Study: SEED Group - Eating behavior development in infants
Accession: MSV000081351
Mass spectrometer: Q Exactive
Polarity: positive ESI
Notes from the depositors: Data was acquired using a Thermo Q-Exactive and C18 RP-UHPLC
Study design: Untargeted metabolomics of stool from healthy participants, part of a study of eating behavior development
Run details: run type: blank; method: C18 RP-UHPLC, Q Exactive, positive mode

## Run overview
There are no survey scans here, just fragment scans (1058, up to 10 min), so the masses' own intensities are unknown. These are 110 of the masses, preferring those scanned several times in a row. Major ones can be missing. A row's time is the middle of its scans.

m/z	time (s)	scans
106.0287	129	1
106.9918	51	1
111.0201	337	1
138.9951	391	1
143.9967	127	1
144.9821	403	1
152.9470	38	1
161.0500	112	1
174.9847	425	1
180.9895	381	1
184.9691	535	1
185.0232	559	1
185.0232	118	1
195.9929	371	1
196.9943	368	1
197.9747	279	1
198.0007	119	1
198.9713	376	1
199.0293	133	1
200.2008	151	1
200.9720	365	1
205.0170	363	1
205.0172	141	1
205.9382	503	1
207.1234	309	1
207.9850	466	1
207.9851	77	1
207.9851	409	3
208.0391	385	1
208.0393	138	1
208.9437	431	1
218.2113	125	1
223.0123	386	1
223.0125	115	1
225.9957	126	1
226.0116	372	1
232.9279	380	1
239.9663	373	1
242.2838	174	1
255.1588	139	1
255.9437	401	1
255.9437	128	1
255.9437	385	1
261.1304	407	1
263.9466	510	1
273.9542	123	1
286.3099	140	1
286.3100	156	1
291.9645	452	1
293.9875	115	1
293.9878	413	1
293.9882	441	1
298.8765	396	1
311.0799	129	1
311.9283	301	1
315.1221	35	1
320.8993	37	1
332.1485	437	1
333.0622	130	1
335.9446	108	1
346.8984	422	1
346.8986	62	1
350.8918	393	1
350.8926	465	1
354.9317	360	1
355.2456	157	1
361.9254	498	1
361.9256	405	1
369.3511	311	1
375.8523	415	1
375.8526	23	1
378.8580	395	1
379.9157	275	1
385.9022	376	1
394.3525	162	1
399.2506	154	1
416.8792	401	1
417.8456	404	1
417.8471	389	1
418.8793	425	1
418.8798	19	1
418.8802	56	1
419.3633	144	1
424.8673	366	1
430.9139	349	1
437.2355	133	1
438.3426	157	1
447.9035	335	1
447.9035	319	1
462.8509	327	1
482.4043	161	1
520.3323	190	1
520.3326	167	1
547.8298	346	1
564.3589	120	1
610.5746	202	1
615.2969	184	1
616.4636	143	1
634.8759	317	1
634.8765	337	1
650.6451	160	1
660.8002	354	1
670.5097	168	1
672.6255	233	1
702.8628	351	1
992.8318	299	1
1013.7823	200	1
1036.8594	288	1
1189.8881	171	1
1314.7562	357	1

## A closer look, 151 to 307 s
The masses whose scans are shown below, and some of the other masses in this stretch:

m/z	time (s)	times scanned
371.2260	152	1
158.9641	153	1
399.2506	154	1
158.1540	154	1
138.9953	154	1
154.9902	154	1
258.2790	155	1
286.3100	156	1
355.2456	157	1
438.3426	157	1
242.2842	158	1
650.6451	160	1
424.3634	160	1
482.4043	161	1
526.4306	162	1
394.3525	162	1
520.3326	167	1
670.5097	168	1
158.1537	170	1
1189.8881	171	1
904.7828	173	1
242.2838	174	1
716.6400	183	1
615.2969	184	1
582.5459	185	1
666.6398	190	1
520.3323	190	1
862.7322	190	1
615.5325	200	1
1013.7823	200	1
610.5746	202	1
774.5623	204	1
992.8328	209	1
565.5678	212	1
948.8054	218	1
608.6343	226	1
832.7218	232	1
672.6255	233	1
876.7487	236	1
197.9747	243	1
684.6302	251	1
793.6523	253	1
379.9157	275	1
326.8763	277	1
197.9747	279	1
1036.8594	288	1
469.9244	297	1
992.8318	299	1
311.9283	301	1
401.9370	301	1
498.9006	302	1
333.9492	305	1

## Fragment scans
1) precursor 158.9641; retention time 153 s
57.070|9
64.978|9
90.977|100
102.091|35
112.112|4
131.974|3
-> Unknown.

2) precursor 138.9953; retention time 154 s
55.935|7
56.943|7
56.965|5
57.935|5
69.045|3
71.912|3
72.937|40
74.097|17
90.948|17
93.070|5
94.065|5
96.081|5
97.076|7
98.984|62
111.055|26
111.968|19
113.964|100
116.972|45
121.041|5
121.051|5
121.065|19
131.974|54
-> Reads as iron adduct ion (FeC4H7N2+). Estimated probability 0.95.

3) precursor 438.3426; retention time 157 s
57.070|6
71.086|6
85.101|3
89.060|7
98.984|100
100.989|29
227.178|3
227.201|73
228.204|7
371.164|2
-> Composition C22H48NO7+; not identified further. A better scan would help confirm this. Much of the strong signal is not assigned to this ion.

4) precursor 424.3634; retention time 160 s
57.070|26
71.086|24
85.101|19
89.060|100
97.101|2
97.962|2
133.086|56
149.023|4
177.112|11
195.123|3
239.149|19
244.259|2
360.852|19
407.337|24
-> Tentatively Laureth-5, CCCCCCCCCCCCOCCOCCOCCOCCOCCO or a related isomer (C22H46O6, [M+NH4]+). Estimated probability 0.68.
Peak assignments: 57.070 C4H9+; 71.086 C5H11+; 85.101 C6H13+; 239.149 C10H23O6+; 407.337 C22H47O6+ (NH3 lost)

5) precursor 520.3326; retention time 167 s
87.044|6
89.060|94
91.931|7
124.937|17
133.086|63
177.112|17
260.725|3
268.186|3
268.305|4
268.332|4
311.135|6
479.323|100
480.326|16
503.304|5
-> Composition C22H50NO12+; not identified further. Estimated probability 0.96. Class: Organooxygen compounds.
Peak assignments: 87.044 C4H7O2+; 89.060 C4H9O2+; 133.086 C6H13O3+; 177.112 C8H17O4+; 503.304 C22H47O12+ (NH3 lost)

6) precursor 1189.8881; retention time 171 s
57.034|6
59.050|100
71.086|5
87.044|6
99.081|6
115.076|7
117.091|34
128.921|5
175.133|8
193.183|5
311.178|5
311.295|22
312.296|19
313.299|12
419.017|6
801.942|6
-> No annotation.

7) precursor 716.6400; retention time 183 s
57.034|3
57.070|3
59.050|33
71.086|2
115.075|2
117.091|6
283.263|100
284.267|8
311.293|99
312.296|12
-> Tentatively CCCCCCCCCCCCCCCCCC(=O)OCCOCCOCCOCCOC(=O)CCCCCCCCCCCCCCC or a related isomer (C42H82O7, [M+NH4]+). Estimated probability 0.52.
Possible structures for C42H82O7 [M+NH4]+ (probability): CCCCCCCCCCCCCCCCCC(=O)OCCOCCOCCOCCOC(=O)CCCCCCCCCCCCCCC (45%); none of these (55%)
Peak assignments: 59.050 C3H7O+; 117.091 C6H13O2+; 283.263 C18H35O2+; 311.293 C20H39O2+

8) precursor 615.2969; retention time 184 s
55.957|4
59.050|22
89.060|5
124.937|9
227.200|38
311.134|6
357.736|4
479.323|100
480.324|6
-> Ion formula probably C26H51N2O10S2+. This ion alone may not settle the call. Estimated probability 0.60.
Peak assignments: 59.050 C3H7O+; 89.060 C4H9O2+; 227.200 C14H27O2+

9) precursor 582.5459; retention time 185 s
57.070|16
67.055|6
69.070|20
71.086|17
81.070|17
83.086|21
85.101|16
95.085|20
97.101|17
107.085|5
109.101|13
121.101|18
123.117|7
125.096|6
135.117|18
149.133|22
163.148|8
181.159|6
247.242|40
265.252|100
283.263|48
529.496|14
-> Tentatively 7-[(Z)-icos-11-enoyl]oxyhexadecanoic acid, CCCCCCCCC=CCCCCCCCCCC(=O)OC(CCCCCCCCC)CCCCCC(=O)O or a related isomer (C36H68O4, [M+NH4]+). Estimated probability 0.51. Class: Fatty Acyls.
Peak assignments: 57.070 C4H9+; 67.055 C5H7+; 69.070 C5H9+; 71.086 C5H11+; 81.070 C6H9+; 83.086 C6H11+; 85.101 C6H13+; 95.085 C7H11+; 97.101 C7H13+; 107.085 C8H11+; 109.101 C8H13+; 121.101 C9H13+; 123.117 C9H15+; 125.096 C8H13O+; 135.117 C10H15+; 149.133 C11H17+; 163.148 C12H19+; 181.159 C12H21O+; 247.242 C18H31+; 265.252 C18H33O+; 283.263 C18H35O2+; 529.496 C36H65O2+ (2 H2O + NH3 lost)

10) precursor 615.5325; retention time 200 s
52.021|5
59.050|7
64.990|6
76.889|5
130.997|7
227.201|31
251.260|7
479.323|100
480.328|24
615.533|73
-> Ion formula probably C38H72NaO4+. A better scan would help confirm this. Much of the strong signal is not assigned to this ion.

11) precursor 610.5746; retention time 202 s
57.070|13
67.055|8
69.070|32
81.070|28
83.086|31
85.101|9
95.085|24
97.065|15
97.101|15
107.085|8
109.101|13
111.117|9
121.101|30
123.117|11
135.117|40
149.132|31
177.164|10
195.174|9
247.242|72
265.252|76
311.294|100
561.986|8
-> Tentatively 2-[(Z)-octadec-9-enoyl]oxyethyl octadecanoate, CCCCCCCCC=CCCCCCCCC(=O)OCCOC(=O)CCCCCCCCCCCCCCCCC or a related isomer (C38H72O4, [M+NH4]+). Estimated probability 0.51. Class: Fatty Acyls.
Peak assignments: 57.070 C4H9+; 67.055 C5H7+; 69.070 C5H9+; 81.070 C6H9+; 83.086 C6H11+; 85.101 C6H13+; 95.085 C7H11+; 97.065 C6H9O+; 97.101 C7H13+; 107.085 C8H11+; 109.101 C8H13+; 111.117 C8H15+; 121.101 C9H13+; 123.117 C9H15+; 135.117 C10H15+; 149.132 C11H17+; 177.164 C13H21+; 195.174 C13H23O+; 247.242 C18H31+; 265.252 C18H33O+; 311.294 C20H39O2+

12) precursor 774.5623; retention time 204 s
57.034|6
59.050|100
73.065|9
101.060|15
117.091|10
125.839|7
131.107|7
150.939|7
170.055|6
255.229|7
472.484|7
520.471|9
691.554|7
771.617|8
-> Not annotated.

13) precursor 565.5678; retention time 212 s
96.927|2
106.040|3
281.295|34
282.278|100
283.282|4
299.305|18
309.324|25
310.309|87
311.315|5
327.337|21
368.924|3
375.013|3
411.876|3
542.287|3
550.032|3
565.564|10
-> Tentatively N-[2-(hexadecanoylamino)ethyl]octadecanamide, CCCCCCCCCCCCCCCCCC(=O)NCCNC(=O)CCCCCCCCCCCCCCC or a related isomer (C36H72N2O2, [M+H]+). Estimated probability 0.65.
Peak assignments: 281.295 C18H37N2+; 282.278 C18H36NO+; 299.305 C18H39N2O+; 310.309 C20H40NO+; 327.337 C20H43N2O+; 565.564 C36H73N2O2+ (precursor)

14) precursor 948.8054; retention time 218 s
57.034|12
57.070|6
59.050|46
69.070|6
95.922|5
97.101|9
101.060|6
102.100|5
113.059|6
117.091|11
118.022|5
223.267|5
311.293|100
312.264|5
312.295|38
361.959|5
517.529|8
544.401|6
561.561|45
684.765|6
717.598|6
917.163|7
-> Unassigned.

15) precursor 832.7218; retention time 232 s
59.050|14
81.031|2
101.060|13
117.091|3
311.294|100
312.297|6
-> No annotation.

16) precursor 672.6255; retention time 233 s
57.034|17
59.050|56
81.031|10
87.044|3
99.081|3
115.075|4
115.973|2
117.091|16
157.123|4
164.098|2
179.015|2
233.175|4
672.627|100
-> Ranked ion formulas (unconfirmed): C44H82NO3+ 0.26.

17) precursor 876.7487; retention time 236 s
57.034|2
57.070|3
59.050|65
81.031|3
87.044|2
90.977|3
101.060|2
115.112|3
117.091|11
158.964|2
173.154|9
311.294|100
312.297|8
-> Not annotated.

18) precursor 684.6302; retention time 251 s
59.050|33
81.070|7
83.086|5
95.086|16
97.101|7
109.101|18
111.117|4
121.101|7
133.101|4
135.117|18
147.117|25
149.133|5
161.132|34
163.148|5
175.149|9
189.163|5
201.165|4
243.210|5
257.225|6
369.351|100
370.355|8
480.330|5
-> Likely formula C45H78O3 ([M+NH4]+, ion C45H82NO3+). Estimated probability 0.85.
Peak assignments: 59.050 C3H7O+; 81.070 C6H9+; 83.086 C6H11+; 95.086 C7H11+; 97.101 C7H13+; 109.101 C8H13+; 111.117 C8H15+; 121.101 C9H13+; 133.101 C10H13+; 135.117 C10H15+; 147.117 C11H15+; 149.133 C11H17+; 161.132 C12H17+; 163.148 C12H19+; 175.149 C13H19+; 243.210 C18H27+; 369.351 C27H45+

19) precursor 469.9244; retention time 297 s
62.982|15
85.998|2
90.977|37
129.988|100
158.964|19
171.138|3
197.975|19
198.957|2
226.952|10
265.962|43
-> Likely inorganic or metal-containing ion. Estimated probability 0.80.

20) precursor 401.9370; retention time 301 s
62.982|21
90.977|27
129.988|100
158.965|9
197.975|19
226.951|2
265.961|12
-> Likely inorganic or metal-containing ion. Estimated probability 0.80.

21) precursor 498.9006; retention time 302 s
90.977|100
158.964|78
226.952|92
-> Likely salt cluster ion. Estimated probability 0.96.

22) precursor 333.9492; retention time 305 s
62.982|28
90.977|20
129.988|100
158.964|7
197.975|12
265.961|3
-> Likely inorganic or metal-containing ion. Estimated probability 0.80.

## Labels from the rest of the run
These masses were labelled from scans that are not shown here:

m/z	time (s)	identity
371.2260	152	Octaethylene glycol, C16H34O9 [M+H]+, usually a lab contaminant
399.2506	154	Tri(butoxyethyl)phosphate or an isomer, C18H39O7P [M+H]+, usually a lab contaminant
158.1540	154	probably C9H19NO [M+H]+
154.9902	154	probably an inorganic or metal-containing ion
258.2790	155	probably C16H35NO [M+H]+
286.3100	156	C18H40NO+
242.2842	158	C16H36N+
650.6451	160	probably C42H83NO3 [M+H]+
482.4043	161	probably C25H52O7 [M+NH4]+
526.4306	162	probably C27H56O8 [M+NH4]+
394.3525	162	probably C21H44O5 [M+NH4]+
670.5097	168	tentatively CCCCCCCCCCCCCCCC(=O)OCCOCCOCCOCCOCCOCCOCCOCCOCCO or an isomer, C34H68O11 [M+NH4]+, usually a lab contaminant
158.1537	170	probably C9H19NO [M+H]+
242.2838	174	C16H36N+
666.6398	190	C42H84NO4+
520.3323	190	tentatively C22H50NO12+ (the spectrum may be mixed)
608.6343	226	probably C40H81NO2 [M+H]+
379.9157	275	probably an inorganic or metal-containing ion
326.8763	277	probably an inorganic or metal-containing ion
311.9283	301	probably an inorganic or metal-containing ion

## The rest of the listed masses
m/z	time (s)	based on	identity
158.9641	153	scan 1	unknown
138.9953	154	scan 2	probably an iron adduct ion
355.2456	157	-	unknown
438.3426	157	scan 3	probably C22H48NO7+ (the spectrum may be mixed)
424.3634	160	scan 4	tentatively Laureth-5 or an isomer, C22H46O6 [M+NH4]+, usually a lab contaminant
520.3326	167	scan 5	C22H50NO12+
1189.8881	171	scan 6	unknown
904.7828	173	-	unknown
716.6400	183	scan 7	tentatively CCCCCCCCCCCCCCCCCC(=O)OCCOCCOCCOCCOC(=O)CCCCCCCCCCCCCCC or an isomer, C42H82O7 [M+NH4]+, usually a lab contaminant
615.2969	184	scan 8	tentatively C26H51N2O10S2+
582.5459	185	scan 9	tentatively 7-[(Z)-icos-11-enoyl]oxyhexadecanoic acid or an isomer, C36H68O4 [M+NH4]+
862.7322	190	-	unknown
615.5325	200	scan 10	tentatively C38H72NaO4+ (the spectrum may be mixed)
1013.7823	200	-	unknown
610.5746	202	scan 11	tentatively 2-[(Z)-octadec-9-enoyl]oxyethyl octadecanoate or an isomer, C38H72O4 [M+NH4]+, usually a lab contaminant
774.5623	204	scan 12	unknown
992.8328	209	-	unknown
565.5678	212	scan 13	tentatively N-[2-(hexadecanoylamino)ethyl]octadecanamide or an isomer, C36H72N2O2 [M+H]+, usually a lab contaminant
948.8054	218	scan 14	unknown
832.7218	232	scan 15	unknown
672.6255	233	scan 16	unknown
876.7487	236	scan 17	unknown
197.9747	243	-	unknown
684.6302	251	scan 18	probably C45H78O3 [M+NH4]+
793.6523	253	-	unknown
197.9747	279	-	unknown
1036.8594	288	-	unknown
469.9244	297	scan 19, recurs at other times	probably an inorganic or metal-containing ion (perhaps background, or a peak's tail)
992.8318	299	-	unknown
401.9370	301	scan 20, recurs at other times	probably an inorganic or metal-containing ion (perhaps background, or a peak's tail)
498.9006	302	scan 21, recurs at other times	probably a salt cluster ion (perhaps background, or a peak's tail)
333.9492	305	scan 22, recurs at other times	probably an inorganic or metal-containing ion (perhaps background, or a peak's tail)